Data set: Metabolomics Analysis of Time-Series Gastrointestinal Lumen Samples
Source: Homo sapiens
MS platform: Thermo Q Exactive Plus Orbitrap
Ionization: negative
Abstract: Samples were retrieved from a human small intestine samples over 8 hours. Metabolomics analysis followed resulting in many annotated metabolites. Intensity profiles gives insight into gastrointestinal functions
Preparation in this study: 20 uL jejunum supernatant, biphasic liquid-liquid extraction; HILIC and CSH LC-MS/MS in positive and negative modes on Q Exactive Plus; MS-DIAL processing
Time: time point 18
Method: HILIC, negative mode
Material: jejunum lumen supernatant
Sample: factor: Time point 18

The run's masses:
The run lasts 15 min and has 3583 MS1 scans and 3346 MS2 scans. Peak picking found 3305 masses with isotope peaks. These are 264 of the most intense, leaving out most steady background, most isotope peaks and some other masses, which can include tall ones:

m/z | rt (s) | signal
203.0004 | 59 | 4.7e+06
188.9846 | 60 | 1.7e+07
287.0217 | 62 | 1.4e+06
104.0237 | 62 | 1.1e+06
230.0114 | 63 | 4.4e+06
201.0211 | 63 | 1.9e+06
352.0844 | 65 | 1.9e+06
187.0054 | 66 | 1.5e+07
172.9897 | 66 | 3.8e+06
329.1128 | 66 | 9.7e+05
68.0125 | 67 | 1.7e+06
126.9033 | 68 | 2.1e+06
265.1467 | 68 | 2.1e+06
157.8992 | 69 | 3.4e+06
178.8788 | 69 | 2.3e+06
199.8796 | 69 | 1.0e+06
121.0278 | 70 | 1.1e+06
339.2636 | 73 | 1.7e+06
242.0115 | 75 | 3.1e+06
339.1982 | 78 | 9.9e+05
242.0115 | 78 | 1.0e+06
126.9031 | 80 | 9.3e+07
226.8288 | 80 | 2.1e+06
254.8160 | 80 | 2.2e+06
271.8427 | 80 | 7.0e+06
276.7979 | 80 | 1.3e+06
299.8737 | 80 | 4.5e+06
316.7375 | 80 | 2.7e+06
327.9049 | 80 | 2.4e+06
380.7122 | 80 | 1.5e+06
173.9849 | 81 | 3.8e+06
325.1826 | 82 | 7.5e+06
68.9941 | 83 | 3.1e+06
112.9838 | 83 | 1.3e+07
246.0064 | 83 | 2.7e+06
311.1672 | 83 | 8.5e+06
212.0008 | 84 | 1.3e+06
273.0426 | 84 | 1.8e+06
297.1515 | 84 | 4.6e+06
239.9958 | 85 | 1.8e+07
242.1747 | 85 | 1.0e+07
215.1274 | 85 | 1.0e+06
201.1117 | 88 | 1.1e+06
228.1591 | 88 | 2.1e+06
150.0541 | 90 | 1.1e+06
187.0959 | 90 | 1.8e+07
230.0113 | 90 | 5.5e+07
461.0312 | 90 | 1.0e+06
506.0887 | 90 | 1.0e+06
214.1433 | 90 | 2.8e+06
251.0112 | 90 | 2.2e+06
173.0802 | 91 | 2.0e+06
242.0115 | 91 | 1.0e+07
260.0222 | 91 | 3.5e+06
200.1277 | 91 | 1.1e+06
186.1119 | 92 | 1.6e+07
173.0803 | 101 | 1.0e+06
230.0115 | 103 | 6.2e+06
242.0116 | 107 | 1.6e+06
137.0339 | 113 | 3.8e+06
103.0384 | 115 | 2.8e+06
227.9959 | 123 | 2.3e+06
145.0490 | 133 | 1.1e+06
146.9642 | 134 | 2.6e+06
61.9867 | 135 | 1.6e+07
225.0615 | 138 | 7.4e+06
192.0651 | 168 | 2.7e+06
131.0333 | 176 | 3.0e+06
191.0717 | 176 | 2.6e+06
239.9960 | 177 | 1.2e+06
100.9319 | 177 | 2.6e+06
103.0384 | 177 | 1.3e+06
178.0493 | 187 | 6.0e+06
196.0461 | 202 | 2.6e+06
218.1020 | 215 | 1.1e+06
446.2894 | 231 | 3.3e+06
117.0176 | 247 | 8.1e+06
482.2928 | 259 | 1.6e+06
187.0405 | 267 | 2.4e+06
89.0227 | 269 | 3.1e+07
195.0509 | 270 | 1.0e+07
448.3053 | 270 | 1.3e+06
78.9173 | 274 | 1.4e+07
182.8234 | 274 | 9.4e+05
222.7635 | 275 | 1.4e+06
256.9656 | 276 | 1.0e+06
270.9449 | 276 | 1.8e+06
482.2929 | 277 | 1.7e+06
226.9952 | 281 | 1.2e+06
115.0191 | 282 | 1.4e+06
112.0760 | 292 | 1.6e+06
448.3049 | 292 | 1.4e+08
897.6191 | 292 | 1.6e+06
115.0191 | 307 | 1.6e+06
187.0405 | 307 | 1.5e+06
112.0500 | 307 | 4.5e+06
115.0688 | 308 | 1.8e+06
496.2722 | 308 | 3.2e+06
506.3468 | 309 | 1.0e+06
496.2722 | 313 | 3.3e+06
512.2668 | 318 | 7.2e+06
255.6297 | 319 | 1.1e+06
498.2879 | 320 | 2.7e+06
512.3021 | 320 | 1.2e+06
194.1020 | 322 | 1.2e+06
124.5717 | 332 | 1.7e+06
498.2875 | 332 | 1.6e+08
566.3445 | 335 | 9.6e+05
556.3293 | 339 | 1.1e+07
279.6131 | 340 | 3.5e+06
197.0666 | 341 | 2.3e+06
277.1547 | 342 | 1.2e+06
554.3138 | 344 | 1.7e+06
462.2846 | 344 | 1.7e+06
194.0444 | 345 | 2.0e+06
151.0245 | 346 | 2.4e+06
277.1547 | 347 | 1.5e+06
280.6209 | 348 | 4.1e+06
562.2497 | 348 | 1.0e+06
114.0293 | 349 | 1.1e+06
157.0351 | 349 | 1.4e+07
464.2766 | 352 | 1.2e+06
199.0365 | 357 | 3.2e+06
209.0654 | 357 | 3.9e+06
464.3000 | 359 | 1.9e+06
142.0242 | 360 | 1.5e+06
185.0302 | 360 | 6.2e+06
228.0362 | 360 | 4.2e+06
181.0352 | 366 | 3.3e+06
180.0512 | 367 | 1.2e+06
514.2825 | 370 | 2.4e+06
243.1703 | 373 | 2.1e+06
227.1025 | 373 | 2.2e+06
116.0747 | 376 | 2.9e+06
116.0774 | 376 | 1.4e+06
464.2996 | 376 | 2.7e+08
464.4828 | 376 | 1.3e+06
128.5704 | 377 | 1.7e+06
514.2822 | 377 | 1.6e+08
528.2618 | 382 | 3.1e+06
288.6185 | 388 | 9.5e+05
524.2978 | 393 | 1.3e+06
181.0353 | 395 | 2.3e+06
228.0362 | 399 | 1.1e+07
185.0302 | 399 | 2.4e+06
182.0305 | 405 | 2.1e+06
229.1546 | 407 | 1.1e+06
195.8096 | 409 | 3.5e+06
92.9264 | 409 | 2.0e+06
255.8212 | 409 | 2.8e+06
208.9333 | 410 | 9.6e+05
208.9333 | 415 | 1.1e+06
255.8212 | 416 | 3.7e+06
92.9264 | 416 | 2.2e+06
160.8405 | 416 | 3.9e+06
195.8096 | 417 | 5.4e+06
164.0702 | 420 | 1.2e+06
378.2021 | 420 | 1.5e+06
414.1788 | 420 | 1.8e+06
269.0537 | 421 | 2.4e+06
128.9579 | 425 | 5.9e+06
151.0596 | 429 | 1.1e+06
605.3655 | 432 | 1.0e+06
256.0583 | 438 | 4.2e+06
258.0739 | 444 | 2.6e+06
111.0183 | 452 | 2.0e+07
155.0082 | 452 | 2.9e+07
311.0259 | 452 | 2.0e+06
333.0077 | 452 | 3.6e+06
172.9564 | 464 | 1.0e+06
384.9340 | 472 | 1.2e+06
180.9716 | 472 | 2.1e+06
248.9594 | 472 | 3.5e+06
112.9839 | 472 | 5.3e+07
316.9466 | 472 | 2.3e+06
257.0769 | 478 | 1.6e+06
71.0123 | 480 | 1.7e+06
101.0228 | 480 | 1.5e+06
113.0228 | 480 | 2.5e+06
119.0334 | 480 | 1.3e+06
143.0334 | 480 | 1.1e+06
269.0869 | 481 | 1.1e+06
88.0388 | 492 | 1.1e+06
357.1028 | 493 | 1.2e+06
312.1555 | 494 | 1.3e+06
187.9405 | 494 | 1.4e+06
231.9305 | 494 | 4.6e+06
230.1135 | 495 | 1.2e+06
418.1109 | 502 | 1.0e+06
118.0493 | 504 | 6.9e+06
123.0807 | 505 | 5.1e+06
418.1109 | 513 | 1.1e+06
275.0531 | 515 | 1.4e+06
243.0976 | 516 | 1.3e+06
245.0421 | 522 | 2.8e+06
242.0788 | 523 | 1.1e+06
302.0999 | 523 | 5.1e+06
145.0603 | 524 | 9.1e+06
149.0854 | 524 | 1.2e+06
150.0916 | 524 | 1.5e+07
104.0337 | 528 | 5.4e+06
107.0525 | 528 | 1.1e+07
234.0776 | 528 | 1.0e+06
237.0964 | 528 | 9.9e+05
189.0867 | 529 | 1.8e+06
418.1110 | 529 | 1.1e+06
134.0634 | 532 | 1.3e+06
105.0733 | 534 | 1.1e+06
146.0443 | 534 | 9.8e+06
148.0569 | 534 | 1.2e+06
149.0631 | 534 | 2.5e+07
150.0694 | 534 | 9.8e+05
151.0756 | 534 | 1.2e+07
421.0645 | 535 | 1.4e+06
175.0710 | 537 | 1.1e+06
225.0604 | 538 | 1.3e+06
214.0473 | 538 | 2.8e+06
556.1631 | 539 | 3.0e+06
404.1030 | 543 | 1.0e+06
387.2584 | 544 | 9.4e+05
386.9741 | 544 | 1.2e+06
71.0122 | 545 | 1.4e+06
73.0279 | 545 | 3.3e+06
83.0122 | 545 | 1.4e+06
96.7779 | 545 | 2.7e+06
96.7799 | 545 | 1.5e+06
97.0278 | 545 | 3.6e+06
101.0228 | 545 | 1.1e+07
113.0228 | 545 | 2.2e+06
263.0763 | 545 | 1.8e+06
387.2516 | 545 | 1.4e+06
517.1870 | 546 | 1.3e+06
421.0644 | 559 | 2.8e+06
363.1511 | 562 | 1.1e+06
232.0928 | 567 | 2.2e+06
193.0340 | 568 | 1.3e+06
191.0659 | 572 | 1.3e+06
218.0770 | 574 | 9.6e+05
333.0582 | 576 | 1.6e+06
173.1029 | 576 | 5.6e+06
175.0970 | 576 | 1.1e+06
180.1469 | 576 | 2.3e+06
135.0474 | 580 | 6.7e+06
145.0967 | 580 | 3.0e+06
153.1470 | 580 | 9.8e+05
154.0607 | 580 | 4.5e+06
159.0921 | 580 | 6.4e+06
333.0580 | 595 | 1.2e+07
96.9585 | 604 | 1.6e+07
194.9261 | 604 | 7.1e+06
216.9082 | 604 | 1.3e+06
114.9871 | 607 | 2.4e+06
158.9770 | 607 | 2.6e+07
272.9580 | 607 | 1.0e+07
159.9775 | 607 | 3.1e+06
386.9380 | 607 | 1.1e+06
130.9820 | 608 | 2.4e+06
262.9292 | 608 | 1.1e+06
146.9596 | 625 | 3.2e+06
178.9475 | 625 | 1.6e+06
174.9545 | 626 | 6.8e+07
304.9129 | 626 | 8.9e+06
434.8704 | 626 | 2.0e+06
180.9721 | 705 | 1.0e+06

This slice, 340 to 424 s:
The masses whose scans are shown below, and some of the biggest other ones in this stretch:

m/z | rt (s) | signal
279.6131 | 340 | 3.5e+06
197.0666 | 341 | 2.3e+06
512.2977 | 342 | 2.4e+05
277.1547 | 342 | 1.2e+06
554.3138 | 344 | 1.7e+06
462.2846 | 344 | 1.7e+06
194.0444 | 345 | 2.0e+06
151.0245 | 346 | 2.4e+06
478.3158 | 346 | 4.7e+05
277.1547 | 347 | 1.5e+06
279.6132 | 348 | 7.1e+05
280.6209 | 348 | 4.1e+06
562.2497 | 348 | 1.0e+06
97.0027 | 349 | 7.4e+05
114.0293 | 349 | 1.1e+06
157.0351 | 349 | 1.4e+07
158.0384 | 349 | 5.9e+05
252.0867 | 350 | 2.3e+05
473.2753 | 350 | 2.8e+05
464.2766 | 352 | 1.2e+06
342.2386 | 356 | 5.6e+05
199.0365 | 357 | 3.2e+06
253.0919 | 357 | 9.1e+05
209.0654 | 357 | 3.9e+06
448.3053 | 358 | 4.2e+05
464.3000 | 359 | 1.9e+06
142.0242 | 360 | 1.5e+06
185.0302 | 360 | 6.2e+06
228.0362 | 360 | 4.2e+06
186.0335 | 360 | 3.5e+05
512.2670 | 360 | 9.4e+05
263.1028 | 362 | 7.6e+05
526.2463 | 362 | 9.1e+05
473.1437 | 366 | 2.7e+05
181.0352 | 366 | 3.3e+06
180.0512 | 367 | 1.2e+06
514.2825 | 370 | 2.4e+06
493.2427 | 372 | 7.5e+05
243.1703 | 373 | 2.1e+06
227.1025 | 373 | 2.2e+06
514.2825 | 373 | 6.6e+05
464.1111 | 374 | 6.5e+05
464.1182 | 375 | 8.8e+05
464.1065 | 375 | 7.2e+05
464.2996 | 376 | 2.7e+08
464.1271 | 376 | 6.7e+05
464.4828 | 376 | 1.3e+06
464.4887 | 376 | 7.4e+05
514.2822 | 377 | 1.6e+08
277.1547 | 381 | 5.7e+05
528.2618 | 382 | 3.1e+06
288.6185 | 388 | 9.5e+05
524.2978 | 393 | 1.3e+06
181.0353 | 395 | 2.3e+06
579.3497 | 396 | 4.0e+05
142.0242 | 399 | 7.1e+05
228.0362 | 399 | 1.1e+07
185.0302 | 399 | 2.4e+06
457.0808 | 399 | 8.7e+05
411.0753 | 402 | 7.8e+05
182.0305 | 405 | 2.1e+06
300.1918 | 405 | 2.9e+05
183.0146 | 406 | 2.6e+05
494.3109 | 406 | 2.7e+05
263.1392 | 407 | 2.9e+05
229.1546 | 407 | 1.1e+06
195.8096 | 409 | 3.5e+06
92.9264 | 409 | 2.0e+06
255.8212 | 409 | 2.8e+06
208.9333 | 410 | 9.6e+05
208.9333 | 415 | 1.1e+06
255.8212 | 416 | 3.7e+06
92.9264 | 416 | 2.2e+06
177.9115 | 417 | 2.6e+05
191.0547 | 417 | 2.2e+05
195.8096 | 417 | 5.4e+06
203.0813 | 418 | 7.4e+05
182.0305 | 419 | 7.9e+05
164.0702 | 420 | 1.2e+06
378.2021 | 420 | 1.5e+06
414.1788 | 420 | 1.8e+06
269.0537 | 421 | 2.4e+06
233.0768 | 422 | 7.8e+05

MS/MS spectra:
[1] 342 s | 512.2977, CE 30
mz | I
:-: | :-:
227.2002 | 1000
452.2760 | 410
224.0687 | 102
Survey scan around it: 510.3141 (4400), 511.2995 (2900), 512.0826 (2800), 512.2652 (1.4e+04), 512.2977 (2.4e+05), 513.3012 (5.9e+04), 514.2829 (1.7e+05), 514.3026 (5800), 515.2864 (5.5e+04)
LPC 14:0, C22H46NO7P, [M+HCOO]-; lysophosphatidylcholine by its class-specific fragments.
Peak assignments:
  452.2760 = C21H43NO7P-
  227.2002 = C14H27O2-
  224.0687 = C14H10NO2-

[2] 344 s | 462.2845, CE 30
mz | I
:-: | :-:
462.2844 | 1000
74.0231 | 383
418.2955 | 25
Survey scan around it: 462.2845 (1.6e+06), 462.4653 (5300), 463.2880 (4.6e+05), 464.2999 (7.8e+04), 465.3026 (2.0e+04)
Ion C26H40NO6-, likely [M-H]- of C26H41NO6; structure open. Estimated probability 0.98. Likely class: Steroids and steroid derivatives.
Peak assignments:
  462.2844 = C26H40NO6- precursor
  74.0231 = C2H4NO2-

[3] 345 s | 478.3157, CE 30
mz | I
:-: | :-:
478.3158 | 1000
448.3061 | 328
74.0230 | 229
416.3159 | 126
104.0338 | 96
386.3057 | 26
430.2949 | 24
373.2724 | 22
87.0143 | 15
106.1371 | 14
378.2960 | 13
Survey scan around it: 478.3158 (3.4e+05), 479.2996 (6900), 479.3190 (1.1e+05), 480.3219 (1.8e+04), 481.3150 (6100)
Ion C27H44NO6-, likely [M-H]- of C27H45NO6; structure open.

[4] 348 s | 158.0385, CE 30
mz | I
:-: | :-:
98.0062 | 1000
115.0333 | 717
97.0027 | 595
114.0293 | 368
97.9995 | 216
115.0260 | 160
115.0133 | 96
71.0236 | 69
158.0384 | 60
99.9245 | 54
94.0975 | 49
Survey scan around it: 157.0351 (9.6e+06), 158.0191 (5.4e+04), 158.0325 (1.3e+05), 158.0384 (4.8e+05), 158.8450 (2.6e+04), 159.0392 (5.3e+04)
Best ion formula, uncertain: C4H5N4O3-. What was isolated is the M+1 isotope of that ion.

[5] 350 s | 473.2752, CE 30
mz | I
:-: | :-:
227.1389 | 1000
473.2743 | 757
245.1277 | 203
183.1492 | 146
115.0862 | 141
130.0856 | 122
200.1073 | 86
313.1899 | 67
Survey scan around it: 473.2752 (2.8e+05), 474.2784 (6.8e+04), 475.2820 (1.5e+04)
Composition C25H37N4O5-; not identified further. Estimated probability 0.97. Likely class: Polypeptides.
Peak assignments:
  473.2743 = C25H37N4O5- precursor
  313.1899 = C19H25N2O2-
  245.1277 = C14H17N2O2-
  227.1389 = C11H19N2O3-
  183.1492 = C10H19N2O-
  130.0856 = C6H12NO2-
  115.0862 = C5H11N2O-

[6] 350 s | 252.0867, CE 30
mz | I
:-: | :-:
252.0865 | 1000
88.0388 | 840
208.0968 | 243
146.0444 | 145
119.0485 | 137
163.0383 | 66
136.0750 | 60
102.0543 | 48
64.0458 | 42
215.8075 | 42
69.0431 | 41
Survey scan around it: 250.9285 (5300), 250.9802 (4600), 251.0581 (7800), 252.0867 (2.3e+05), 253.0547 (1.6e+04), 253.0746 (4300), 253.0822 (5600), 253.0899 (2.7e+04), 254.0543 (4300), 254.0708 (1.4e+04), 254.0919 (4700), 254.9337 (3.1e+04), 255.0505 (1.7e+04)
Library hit: N-Lactoyl-tyrosine (N-Lac-Tyr); C12H15NO5; [M-H]-; CC(O)C(O)=NC(Cc1ccc(O)cc1)C(=O)O.
Peak assignments:
  252.0865 = C12H14NO5- precursor
  208.0968 = C11H14NO3-
  163.0383 = C9H7O3- (piece *C(Cc1ccc(O)cc1)C(=O)O)
  146.0444 = C5H8NO4- (piece *C(N=C(O)C(C)O)C(=O)O)
  136.0750 = C8H10NO-
  119.0485 = C8H7O-
  102.0543 = C4H8NO2-
  88.0388 = C3H6NO2-

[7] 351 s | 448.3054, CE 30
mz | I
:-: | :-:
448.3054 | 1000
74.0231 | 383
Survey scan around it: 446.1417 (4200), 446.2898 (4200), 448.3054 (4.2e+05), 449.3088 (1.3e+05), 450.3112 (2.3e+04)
Composition C26H42NO5-; not identified further. Estimated probability 0.99. Likely class: Steroids and steroid derivatives.
Peak assignments:
  448.3054 = C26H42NO5- precursor
  74.0231 = C2H4NO2-

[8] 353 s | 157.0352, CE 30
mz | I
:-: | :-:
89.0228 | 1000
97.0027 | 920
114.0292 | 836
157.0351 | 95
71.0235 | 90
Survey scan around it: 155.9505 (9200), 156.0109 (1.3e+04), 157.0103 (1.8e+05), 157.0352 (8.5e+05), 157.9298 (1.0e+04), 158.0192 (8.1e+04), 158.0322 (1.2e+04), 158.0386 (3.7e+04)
Putatively Allantoin (C4H6N4O3, [M-H]-): NC(=O)NC1NC(=O)NC1=O. Belongs to Organoheterocyclic compounds > Azoles.
Peak assignments:
  157.0351 = C4H5N4O3- precursor
  114.0292 = C3H4N3O2-
  97.0027 = C3HN2O2-
  71.0235 = C2H3N2O-

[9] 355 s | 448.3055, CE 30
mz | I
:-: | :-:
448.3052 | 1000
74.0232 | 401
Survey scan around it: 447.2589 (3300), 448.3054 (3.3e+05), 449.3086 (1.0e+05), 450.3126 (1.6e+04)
Composition C26H42NO5-; not identified further. Estimated probability 0.99.
Peak assignments:
  448.3052 = C26H42NO5- precursor
  74.0232 = C2H4NO2-

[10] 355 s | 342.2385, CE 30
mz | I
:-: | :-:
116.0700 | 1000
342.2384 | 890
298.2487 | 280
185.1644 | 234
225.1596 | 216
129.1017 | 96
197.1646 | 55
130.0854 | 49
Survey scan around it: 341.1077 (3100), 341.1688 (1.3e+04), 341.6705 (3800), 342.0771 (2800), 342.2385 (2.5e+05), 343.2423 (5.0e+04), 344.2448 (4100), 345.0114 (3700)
Composition C17H32N3O4-; not identified further. Estimated probability 1.00.
Peak assignments:
  342.2384 = C17H32N3O4- precursor
  298.2487 = C16H32N3O2-
  225.1596 = C12H21N2O2-
  197.1646 = C11H21N2O-
  185.1644 = C10H21N2O-
  130.0854 = C6H12NO2-
  129.1017 = C6H13N2O-
  116.0700 = C5H10NO2-

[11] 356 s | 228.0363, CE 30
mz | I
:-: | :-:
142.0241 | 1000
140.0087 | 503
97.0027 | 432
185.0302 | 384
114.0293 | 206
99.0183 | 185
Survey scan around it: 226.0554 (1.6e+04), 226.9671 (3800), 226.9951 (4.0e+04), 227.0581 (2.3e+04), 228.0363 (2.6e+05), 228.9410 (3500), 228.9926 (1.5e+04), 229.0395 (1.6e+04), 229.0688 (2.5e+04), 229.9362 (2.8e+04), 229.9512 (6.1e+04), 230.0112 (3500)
Best ion formula, uncertain: C6H6N5O5-. Estimated probability 0.71.
Peak assignments:
  185.0302 = C5H5N4O4-
  142.0241 = C4H4N3O3-
  140.0087 = C4H2N3O3-
  114.0293 = C3H4N3O2-
  99.0183 = C3H3N2O2-
  97.0027 = C3HN2O2-

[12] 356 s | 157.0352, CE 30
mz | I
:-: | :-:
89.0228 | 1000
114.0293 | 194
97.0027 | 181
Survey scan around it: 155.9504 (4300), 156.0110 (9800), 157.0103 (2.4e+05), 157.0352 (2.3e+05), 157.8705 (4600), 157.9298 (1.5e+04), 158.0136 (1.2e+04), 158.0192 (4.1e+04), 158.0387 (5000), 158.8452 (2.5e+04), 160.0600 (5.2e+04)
Composition C4H5N4O3-; not identified further. Estimated probability 0.92.
Peak assignments:
  114.0293 = C3H4N3O2-
  97.0027 = C3HN2O2-

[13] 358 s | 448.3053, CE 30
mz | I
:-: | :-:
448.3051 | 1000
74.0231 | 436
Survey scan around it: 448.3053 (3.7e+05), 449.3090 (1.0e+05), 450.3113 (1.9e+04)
Composition C26H42NO5-; not identified further. Estimated probability 1.00. Likely class: Steroids and steroid derivatives.
Peak assignments:
  448.3051 = C26H42NO5- precursor
  74.0231 = C2H4NO2-

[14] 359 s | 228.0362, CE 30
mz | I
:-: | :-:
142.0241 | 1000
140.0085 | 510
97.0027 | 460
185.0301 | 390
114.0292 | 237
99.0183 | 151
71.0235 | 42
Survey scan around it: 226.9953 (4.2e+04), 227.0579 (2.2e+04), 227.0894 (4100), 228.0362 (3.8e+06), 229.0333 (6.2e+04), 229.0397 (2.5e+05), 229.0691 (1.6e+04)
Best ion formula, uncertain: C6H6N5O5-. Estimated probability 0.71.
Peak assignments:
  185.0301 = C5H5N4O4-
  142.0241 = C4H4N3O3-
  140.0085 = C4H2N3O3-
  114.0292 = C3H4N3O2-
  99.0183 = C3H3N2O2-
  97.0027 = C3HN2O2-
  71.0235 = C2H3N2O-

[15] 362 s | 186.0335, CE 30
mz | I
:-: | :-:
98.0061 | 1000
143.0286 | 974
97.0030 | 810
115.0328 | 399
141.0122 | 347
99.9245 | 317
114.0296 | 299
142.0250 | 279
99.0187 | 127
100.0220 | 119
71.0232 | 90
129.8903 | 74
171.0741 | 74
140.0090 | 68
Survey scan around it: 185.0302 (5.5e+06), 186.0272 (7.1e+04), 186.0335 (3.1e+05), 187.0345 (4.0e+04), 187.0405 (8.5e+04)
Best ion formula, uncertain: C5H5N4O4-. What was isolated is the M+1 isotope of that ion.

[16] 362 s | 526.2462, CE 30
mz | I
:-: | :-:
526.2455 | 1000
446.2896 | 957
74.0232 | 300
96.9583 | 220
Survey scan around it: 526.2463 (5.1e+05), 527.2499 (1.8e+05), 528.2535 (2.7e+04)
Ion C26H40NO8S-, likely [M-H]- of C26H41NO8S; structure open.

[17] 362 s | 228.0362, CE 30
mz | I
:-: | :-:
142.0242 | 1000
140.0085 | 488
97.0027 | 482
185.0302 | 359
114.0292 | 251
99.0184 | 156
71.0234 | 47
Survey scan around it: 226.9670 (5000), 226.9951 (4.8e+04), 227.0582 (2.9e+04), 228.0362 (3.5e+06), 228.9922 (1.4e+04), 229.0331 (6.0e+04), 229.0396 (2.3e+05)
Best ion formula, uncertain: C6H6N5O5-. Estimated probability 0.71.
Peak assignments:
  185.0302 = C5H5N4O4-
  142.0242 = C4H4N3O3-
  140.0085 = C4H2N3O3-
  114.0292 = C3H4N3O2-
  99.0184 = C3H3N2O2-
  97.0027 = C3HN2O2-
  71.0234 = C2H3N2O-

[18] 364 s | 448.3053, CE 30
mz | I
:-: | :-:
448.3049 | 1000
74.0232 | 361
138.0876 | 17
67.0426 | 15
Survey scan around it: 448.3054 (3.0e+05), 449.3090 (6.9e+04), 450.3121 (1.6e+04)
Composition C26H42NO5-; not identified further. Estimated probability 0.92.
Peak assignments:
  448.3049 = C26H42NO5- precursor
  74.0232 = C2H4NO2-

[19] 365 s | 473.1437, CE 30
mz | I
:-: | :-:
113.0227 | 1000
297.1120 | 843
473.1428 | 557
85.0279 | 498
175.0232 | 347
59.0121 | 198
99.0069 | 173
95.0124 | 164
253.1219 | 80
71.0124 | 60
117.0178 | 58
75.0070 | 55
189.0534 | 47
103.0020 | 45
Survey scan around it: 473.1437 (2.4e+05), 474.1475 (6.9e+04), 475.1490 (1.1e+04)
Composition C24H25O10-; not identified further. Estimated probability 0.99.
Peak assignments:
  473.1428 = C24H25O10- precursor
  297.1120 = C18H17O4-
  253.1219 = C17H17O2-
  189.0534 = C11H9O3-
  175.0232 = C6H7O6-
  117.0178 = C4H5O4-
  113.0227 = C5H5O3-
  103.0020 = C3H3O4-
  99.0069 = C4H3O3-
  95.0124 = C5H3O2-
  85.0279 = C4H5O2-
  75.0070 = C2H3O3-
  71.0124 = C3H3O2-

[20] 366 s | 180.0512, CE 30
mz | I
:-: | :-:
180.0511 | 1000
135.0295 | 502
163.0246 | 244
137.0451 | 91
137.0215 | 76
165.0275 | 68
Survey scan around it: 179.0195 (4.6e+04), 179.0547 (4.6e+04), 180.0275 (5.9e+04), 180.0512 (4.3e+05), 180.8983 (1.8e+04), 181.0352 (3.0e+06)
Ion C6H6N5O2-, likely [M-H]- of C6H7N5O2; structure open. Estimated probability 0.98. Likely class: Imidazopyrimidines.
Peak assignments:
  180.0511 = C6H6N5O2- precursor
  137.0451 = C5H5N4O-
  137.0215 = C5H3N3O2-•
  135.0295 = C5H3N4O-
Ranked candidates for C6H7N5O2 [M-H]-:
  2-imino-7-methyl-3H-purine-6,8-diol, Cn1c(=O)[nH]c2[nH]c(N)nc(=O)c21, p=22%
  2-amino-9-methyl-1,7-dihydropurine-6,8-dione, Cn1c(=O)[nH]c2c(=O)[nH]c(N)nc21, p=19%
  2-amino-3-methyl-7,9-dihydropurine-6,8-dione, Cn1c(N)nc(=O)c2[nH]c(=O)[nH]c21, p=8%
  Cn1c(=O)[nH]c2c(N)[nH]c(=O)nc21, p=8%
  2-amino-4a,5,7,8-tetrahydropteridine-4,6-dione, NC1=NC(=O)C2NC(=O)CNC2=N1, p=4%
  something else, p=39%

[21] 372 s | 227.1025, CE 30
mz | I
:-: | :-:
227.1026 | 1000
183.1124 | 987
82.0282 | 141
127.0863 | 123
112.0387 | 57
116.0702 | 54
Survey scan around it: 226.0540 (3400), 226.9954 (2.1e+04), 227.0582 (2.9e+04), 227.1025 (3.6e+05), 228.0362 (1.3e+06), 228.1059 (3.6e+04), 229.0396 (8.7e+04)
Composition C10H15N2O4-; not identified further. Estimated probability 1.00. Likely class: Carboxylic acids and derivatives.
Peak assignments:
  227.1026 = C10H15N2O4- precursor
  183.1124 = C9H15N2O2-
  127.0863 = C6H11N2O-
  116.0702 = C5H10NO2-
  112.0387 = C5H6NO2-
  82.0282 = C4H4NO-

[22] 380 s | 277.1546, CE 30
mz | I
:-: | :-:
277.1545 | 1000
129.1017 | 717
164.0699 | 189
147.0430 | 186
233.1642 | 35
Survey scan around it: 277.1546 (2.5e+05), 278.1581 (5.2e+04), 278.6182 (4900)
Composition C15H21N2O3-; not identified further. Estimated probability 1.00. Likely class: Carboxylic acids and derivatives.
Peak assignments:
  277.1545 = C15H21N2O3- precursor
  233.1642 = C14H21N2O-
  164.0699 = C9H10NO2-
  147.0430 = C9H7O2-
  129.1017 = C6H13N2O-

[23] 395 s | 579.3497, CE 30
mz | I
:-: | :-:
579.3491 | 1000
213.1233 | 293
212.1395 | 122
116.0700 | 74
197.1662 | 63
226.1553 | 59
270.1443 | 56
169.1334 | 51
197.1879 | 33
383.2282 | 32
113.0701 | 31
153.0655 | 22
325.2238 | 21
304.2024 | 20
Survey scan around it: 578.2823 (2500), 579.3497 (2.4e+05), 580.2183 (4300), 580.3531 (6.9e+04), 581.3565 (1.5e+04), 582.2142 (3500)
[M-H]- of C28H48N6O7; a weak lead is CC(C)CC(NC(=O)C(NC(=O)C1CCCN1)C(C)C)C(=O)NCC(=O)N1CCCC1C(=O)NC(C(=O)O)C(C)C or something close to it. Estimated probability 0.50. Likely class: Polypeptides.
Peak assignments:
  579.3491 = C28H47N6O7- precursor
  304.2024 = C22H26N-
  213.1233 = C10H17N2O3-
  169.1334 = C9H17N2O-
  153.0655 = C7H9N2O2-
  116.0700 = C5H10NO2-
  113.0701 = C5H9N2O-
Ranked candidates for C28H48N6O7 [M-H]-:
  CC(C)CC(NC(=O)C(NC(=O)C1CCCN1)C(C)C)C(=O)NCC(=O)N1CCCC1C(=O)NC(C(=O)O)C(C)C, p=28%
  CCC(C)C(NC(=O)C(NC(=O)C1CCCN1)C(C)C)C(=O)NCC(=O)N1CCCC1C(=O)NC(C(=O)O)C(C)C (in silico), p=3%
  something else, p=69%

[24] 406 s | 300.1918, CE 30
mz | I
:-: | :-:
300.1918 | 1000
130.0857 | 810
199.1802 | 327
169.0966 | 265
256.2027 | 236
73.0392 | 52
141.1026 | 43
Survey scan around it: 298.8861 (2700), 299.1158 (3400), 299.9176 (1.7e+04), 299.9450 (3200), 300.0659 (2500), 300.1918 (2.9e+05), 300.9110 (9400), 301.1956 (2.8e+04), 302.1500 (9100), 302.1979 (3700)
Composition C14H26N3O4-; not identified further. Estimated probability 1.00.
Peak assignments:
  300.1918 = C14H26N3O4- precursor
  199.1802 = C11H23N2O-
  169.0966 = C8H13N2O2-
  141.1026 = C7H13N2O-
  130.0857 = C6H12NO2-
  73.0392 = C2H5N2O-

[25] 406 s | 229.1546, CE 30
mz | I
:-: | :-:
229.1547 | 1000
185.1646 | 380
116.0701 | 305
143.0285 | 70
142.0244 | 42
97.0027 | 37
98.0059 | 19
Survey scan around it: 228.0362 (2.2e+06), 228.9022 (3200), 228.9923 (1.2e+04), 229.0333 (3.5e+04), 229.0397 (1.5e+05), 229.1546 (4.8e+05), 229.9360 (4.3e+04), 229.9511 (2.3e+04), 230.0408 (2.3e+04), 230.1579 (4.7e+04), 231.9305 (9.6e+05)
Ion C11H21N2O3-, likely [M-H]- of C11H22N2O3; structure open. Estimated probability 0.97. Likely class: Carboxylic acids and derivatives.
Peak assignments:
  229.1547 = C11H21N2O3- precursor
  185.1646 = C10H21N2O-
  116.0701 = C5H10NO2-
  97.0027 = C3HN2O2-
Ranked candidates for C11H22N2O3 [M-H]-:
  Leucylvaline, CC(C)CC(N)C(=O)NC(C(=O)O)C(C)C, p=26%
  H-Ile-Val-OH, CCC(C)C(N)C(=O)NC(C(=O)O)C(C)C, p=12%
  something else, p=62%

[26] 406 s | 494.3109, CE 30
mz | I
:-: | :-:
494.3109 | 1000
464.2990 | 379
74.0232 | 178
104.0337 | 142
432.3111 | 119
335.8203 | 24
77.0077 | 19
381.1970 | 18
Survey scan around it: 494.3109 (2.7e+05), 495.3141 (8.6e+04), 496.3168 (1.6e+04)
Composition C27H44NO7-; not identified further. Estimated probability 1.00. Likely class: Steroids and steroid derivatives.
Peak assignments:
  494.3109 = C27H44NO7- precursor
  464.2990 = C26H42NO6-
  104.0337 = C3H6NO3-
  74.0232 = C2H4NO2-

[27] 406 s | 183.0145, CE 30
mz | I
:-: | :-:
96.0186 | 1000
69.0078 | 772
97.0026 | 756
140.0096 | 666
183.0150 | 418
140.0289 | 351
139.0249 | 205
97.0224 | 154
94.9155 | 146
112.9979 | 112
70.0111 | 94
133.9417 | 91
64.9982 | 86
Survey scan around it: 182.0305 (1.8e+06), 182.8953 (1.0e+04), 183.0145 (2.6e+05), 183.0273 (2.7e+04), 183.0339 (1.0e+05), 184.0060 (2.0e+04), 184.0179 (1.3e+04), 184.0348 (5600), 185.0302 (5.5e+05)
Ion C5H3N4O4-, likely [M-H]- of C5H4N4O4; structure open. Estimated probability 0.98.
Peak assignments:
  183.0150 = C5H3N4O4- precursor
  140.0096 = C4H2N3O3-
  139.0249 = C4H3N4O2-
  112.9979 = C3HN2O3-
  97.0026 = C3HN2O2-
  96.0186 = C3H2N3O-
  69.0078 = C2HN2O-

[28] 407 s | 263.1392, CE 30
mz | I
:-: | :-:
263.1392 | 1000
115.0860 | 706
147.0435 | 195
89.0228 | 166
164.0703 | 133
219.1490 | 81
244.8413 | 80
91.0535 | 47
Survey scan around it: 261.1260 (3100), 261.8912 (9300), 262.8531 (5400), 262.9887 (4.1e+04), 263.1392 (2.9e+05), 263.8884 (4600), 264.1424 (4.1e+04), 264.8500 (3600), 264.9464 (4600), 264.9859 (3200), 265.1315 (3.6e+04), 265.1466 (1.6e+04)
[M-H]- of Valylphenylalanine (C14H20N2O3); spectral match. CC(C)C(N)C(=O)NC(Cc1ccccc1)C(=O)O.
Peak assignments:
  263.1392 = C14H19N2O3- precursor
  219.1490 = C13H19N2O-
  164.0703 = C9H10NO2- (piece *NC(Cc1ccccc1)C(=O)O)
  147.0435 = C9H7O2- (piece *C(Cc1ccccc1)C(=O)O)
  115.0860 = C5H11N2O- (piece *NC(=O)C(N)C(C)C)
  91.0535 = C7H7- (piece *Cc1ccccc1)

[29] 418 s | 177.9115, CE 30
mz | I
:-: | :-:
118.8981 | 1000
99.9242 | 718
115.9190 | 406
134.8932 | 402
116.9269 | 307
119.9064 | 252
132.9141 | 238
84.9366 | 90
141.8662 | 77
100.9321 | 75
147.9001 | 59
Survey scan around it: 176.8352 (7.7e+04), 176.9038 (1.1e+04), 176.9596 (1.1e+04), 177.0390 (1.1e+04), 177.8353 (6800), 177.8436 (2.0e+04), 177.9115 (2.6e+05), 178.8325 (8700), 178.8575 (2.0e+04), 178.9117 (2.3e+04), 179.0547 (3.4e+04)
Likely inorganic or metal-containing ion. Estimated probability 0.80.

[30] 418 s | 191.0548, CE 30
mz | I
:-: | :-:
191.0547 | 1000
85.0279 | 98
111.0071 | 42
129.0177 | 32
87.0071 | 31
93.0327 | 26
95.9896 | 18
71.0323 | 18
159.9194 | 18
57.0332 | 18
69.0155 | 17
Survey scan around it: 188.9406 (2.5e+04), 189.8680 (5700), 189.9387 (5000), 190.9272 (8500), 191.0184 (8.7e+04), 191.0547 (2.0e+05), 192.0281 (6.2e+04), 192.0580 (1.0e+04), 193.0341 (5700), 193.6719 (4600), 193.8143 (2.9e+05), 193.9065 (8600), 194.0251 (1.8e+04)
[M-H]- of C7H12O6, probably Quinic acid, O=C(O)C1(O)CC(O)C(O)C(O)C1. Estimated probability 0.76.
Peak assignments:
  191.0547 = C7H11O6- precursor
  129.0177 = C5H5O4-
  111.0071 = C5H3O3-
  93.0327 = C6H5O-
  87.0071 = C3H3O3-
  85.0279 = C4H5O2-
  57.0332 = C3H5O-
Ranked candidates for C7H12O6 [M-H]-:
  Quinic acid, O=C(O)C1(O)CC(O)C(O)C(O)C1, p=76%
  something else, p=24%

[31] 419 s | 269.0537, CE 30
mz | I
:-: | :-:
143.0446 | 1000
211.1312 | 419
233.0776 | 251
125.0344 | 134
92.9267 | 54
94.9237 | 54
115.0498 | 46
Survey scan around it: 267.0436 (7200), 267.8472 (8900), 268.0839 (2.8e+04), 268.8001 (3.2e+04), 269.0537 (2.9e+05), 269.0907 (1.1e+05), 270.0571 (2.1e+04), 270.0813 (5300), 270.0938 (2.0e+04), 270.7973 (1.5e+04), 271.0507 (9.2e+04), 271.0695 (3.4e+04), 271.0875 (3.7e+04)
Ion C8H14ClN2O6-, likely [M+Cl]- of C8H14N2O6; structure open. Estimated probability 0.92. Likely class: Carboxylic acids and derivatives. Another ion of the same compound would help confirm this.
Peak assignments:
  143.0446 = C5H7N2O3-
  125.0344 = C5H5N2O2-
  115.0498 = C4H7N2O2-

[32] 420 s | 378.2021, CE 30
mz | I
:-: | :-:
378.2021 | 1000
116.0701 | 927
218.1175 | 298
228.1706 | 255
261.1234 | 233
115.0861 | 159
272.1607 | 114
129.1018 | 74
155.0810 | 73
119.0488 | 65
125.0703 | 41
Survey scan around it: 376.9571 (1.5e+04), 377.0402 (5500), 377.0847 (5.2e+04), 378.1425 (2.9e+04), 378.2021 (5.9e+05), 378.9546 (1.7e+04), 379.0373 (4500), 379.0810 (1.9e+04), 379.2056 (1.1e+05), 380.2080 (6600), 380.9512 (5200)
Composition C19H28N3O5-; not identified further. Estimated probability 1.00.
Peak assignments:
  378.2021 = C19H28N3O5- precursor
  261.1234 = C14H17N2O3-
  218.1175 = C13H16NO2-
  155.0810 = C7H11N2O2-
  129.1018 = C6H13N2O-
  125.0703 = C6H9N2O-
  119.0488 = C8H7O-
  116.0701 = C5H10NO2-
  115.0861 = C5H11N2O-

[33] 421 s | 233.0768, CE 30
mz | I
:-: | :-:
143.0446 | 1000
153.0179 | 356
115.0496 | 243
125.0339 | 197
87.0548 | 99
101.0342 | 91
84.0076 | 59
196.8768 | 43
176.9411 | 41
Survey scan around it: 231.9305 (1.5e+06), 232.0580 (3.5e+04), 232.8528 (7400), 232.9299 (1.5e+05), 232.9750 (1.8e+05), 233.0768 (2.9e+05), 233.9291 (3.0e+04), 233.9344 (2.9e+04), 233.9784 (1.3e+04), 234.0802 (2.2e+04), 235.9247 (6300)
Comes out with scan 31, and together they fit one molecule, C8H14N2O6, as [M+Cl]- there and [M-H]- here. Tentatively O=CNCC(=O)NC1OC(CO)C(O)C1O (C8H14N2O6, [M-H]-). Estimated probability 0.52. Likely class: Carboxylic acids and derivatives. The spectrum may be mixed.
Peak assignments:
  153.0179 = C7H5O4-
  143.0446 = C5H7N2O3-
  125.0339 = C5H5N2O2-
  115.0496 = C4H7N2O2-
  101.0342 = C3H5N2O2-
  87.0548 = C3H7N2O-
  84.0076 = C3H2NO2-
Ranked candidates for C8H14N2O6 [M-H]-:
  O=CNCC(=O)NC1OC(CO)C(O)C1O, p=52%
  NC(=O)CN(C=O)C1OC(CO)C(O)C1O, p=3%
  O=CNCC(=O)NC1OCC(O)C(O)C1O (in silico), p=3%
  something else, p=42%

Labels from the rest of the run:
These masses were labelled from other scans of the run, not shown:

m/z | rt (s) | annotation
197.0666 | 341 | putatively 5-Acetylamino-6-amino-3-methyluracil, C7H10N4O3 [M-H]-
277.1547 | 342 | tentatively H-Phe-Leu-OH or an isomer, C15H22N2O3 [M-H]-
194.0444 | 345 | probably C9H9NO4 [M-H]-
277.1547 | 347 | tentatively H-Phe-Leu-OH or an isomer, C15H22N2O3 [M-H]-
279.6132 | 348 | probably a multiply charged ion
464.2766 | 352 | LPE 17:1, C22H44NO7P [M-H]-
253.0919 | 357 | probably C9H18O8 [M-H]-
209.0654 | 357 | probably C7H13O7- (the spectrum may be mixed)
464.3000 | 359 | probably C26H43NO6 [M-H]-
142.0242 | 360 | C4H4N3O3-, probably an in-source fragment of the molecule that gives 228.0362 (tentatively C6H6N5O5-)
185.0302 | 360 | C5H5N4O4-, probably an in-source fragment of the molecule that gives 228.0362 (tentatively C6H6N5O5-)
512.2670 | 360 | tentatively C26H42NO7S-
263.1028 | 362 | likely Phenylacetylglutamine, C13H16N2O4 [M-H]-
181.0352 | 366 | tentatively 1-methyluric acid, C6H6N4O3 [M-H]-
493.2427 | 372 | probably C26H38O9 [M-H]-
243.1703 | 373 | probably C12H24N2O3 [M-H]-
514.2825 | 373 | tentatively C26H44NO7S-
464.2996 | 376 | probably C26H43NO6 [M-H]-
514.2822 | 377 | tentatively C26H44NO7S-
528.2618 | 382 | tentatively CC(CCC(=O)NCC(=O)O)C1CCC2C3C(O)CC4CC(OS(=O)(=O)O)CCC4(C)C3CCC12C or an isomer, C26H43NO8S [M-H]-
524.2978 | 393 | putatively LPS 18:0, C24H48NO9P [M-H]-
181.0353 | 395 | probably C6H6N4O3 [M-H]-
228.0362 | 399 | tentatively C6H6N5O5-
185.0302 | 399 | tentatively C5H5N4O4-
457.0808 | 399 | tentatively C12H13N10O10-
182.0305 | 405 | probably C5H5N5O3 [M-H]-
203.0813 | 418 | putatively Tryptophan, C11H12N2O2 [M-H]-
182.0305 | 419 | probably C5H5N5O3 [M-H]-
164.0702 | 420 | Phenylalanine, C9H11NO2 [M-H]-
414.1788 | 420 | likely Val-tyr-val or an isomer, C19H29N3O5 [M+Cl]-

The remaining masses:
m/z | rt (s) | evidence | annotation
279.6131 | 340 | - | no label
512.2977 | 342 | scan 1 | LPC 14:0, C22H46NO7P [M+HCOO]-
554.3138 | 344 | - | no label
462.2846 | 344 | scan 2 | probably C26H41NO6 [M-H]-
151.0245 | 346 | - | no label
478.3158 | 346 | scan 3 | probably C27H45NO6 [M-H]-
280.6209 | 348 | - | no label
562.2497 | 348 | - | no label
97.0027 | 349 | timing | probably an in-source fragment of the molecule that gives 157.0351 (putatively Allantoin)
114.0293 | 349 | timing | probably an in-source fragment of the molecule that gives 157.0351 (putatively Allantoin)
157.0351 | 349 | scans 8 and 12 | putatively Allantoin, C4H6N4O3 [M-H]-
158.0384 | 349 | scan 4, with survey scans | probably an isotope peak of 157.0351
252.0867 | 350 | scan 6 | putatively N-Lactoyl-tyrosine (N-Lac-Tyr), C12H15NO5 [M-H]-
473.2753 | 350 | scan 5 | C25H37N4O5-
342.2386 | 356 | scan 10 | C17H32N3O4-
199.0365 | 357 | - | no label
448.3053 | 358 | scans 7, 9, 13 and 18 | C26H42NO5-
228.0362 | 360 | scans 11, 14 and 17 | tentatively C6H6N5O5-
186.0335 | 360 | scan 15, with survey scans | probably an isotope peak of 185.0302
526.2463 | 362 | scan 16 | probably C26H41NO8S [M-H]-
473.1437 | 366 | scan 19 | C24H25O10-
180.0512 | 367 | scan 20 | probably C6H7N5O2 [M-H]-
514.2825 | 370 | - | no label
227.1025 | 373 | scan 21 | C10H15N2O4-
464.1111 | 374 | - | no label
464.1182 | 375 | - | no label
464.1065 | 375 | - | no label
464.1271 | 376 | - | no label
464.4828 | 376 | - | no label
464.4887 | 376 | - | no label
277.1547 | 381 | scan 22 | C15H21N2O3-
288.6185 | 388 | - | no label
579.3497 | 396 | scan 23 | tentatively CC(C)CC(NC(=O)C(NC(=O)C1CCCN1)C(C)C)C(=O)NCC(=O)N1CCCC1C(=O)NC(C(=O)O)C(C)C or an isomer, C28H48N6O7 [M-H]-
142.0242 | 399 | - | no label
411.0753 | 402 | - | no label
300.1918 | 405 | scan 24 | C14H26N3O4-
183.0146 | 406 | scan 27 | probably C5H4N4O4 [M-H]-
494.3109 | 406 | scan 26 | C27H44NO7-
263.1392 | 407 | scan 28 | putatively Valylphenylalanine, C14H20N2O3 [M-H]-
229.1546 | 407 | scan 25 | probably C11H22N2O3 [M-H]-
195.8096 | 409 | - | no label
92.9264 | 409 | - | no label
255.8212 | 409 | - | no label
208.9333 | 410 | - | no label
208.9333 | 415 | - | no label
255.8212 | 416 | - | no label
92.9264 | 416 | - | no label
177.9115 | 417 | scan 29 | probably an inorganic or metal-containing ion
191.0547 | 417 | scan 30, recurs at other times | likely Quinic acid, C7H12O6 [M-H]- (perhaps background, or a peak's tail)
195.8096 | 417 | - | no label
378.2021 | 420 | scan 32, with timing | probably [M-H]- of the molecule that gives 414.1788 (likely Val-tyr-val or an isomer)
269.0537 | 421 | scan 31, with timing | probably [M+Cl]- of the molecule that gives 233.0768 (tentatively O=CNCC(=O)NC1OC(CO)C(O)C1O)
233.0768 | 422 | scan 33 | tentatively O=CNCC(=O)NC1OC(CO)C(O)C1O, C8H14N2O6 [M-H]- (the spectrum may be mixed)

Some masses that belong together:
- At 349 s, 3 masses probably come from one molecule, putatively Allantoin (C4H6N4O3): 157.0351 [M-H]-, 97.0027 fragment and 114.0293 fragment.
- At 420 s, 2 masses probably come from one molecule, likely Val-tyr-val or an isomer (C19H29N3O5): 414.1788 [M+Cl]- and 378.2021 [M-H]-.
- At 422 s, 2 masses probably come from one molecule, tentatively O=CNCC(=O)NC1OC(CO)C(O)C1O (C8H14N2O6): 233.0768 [M-H]- and 269.0537 [M+Cl]-.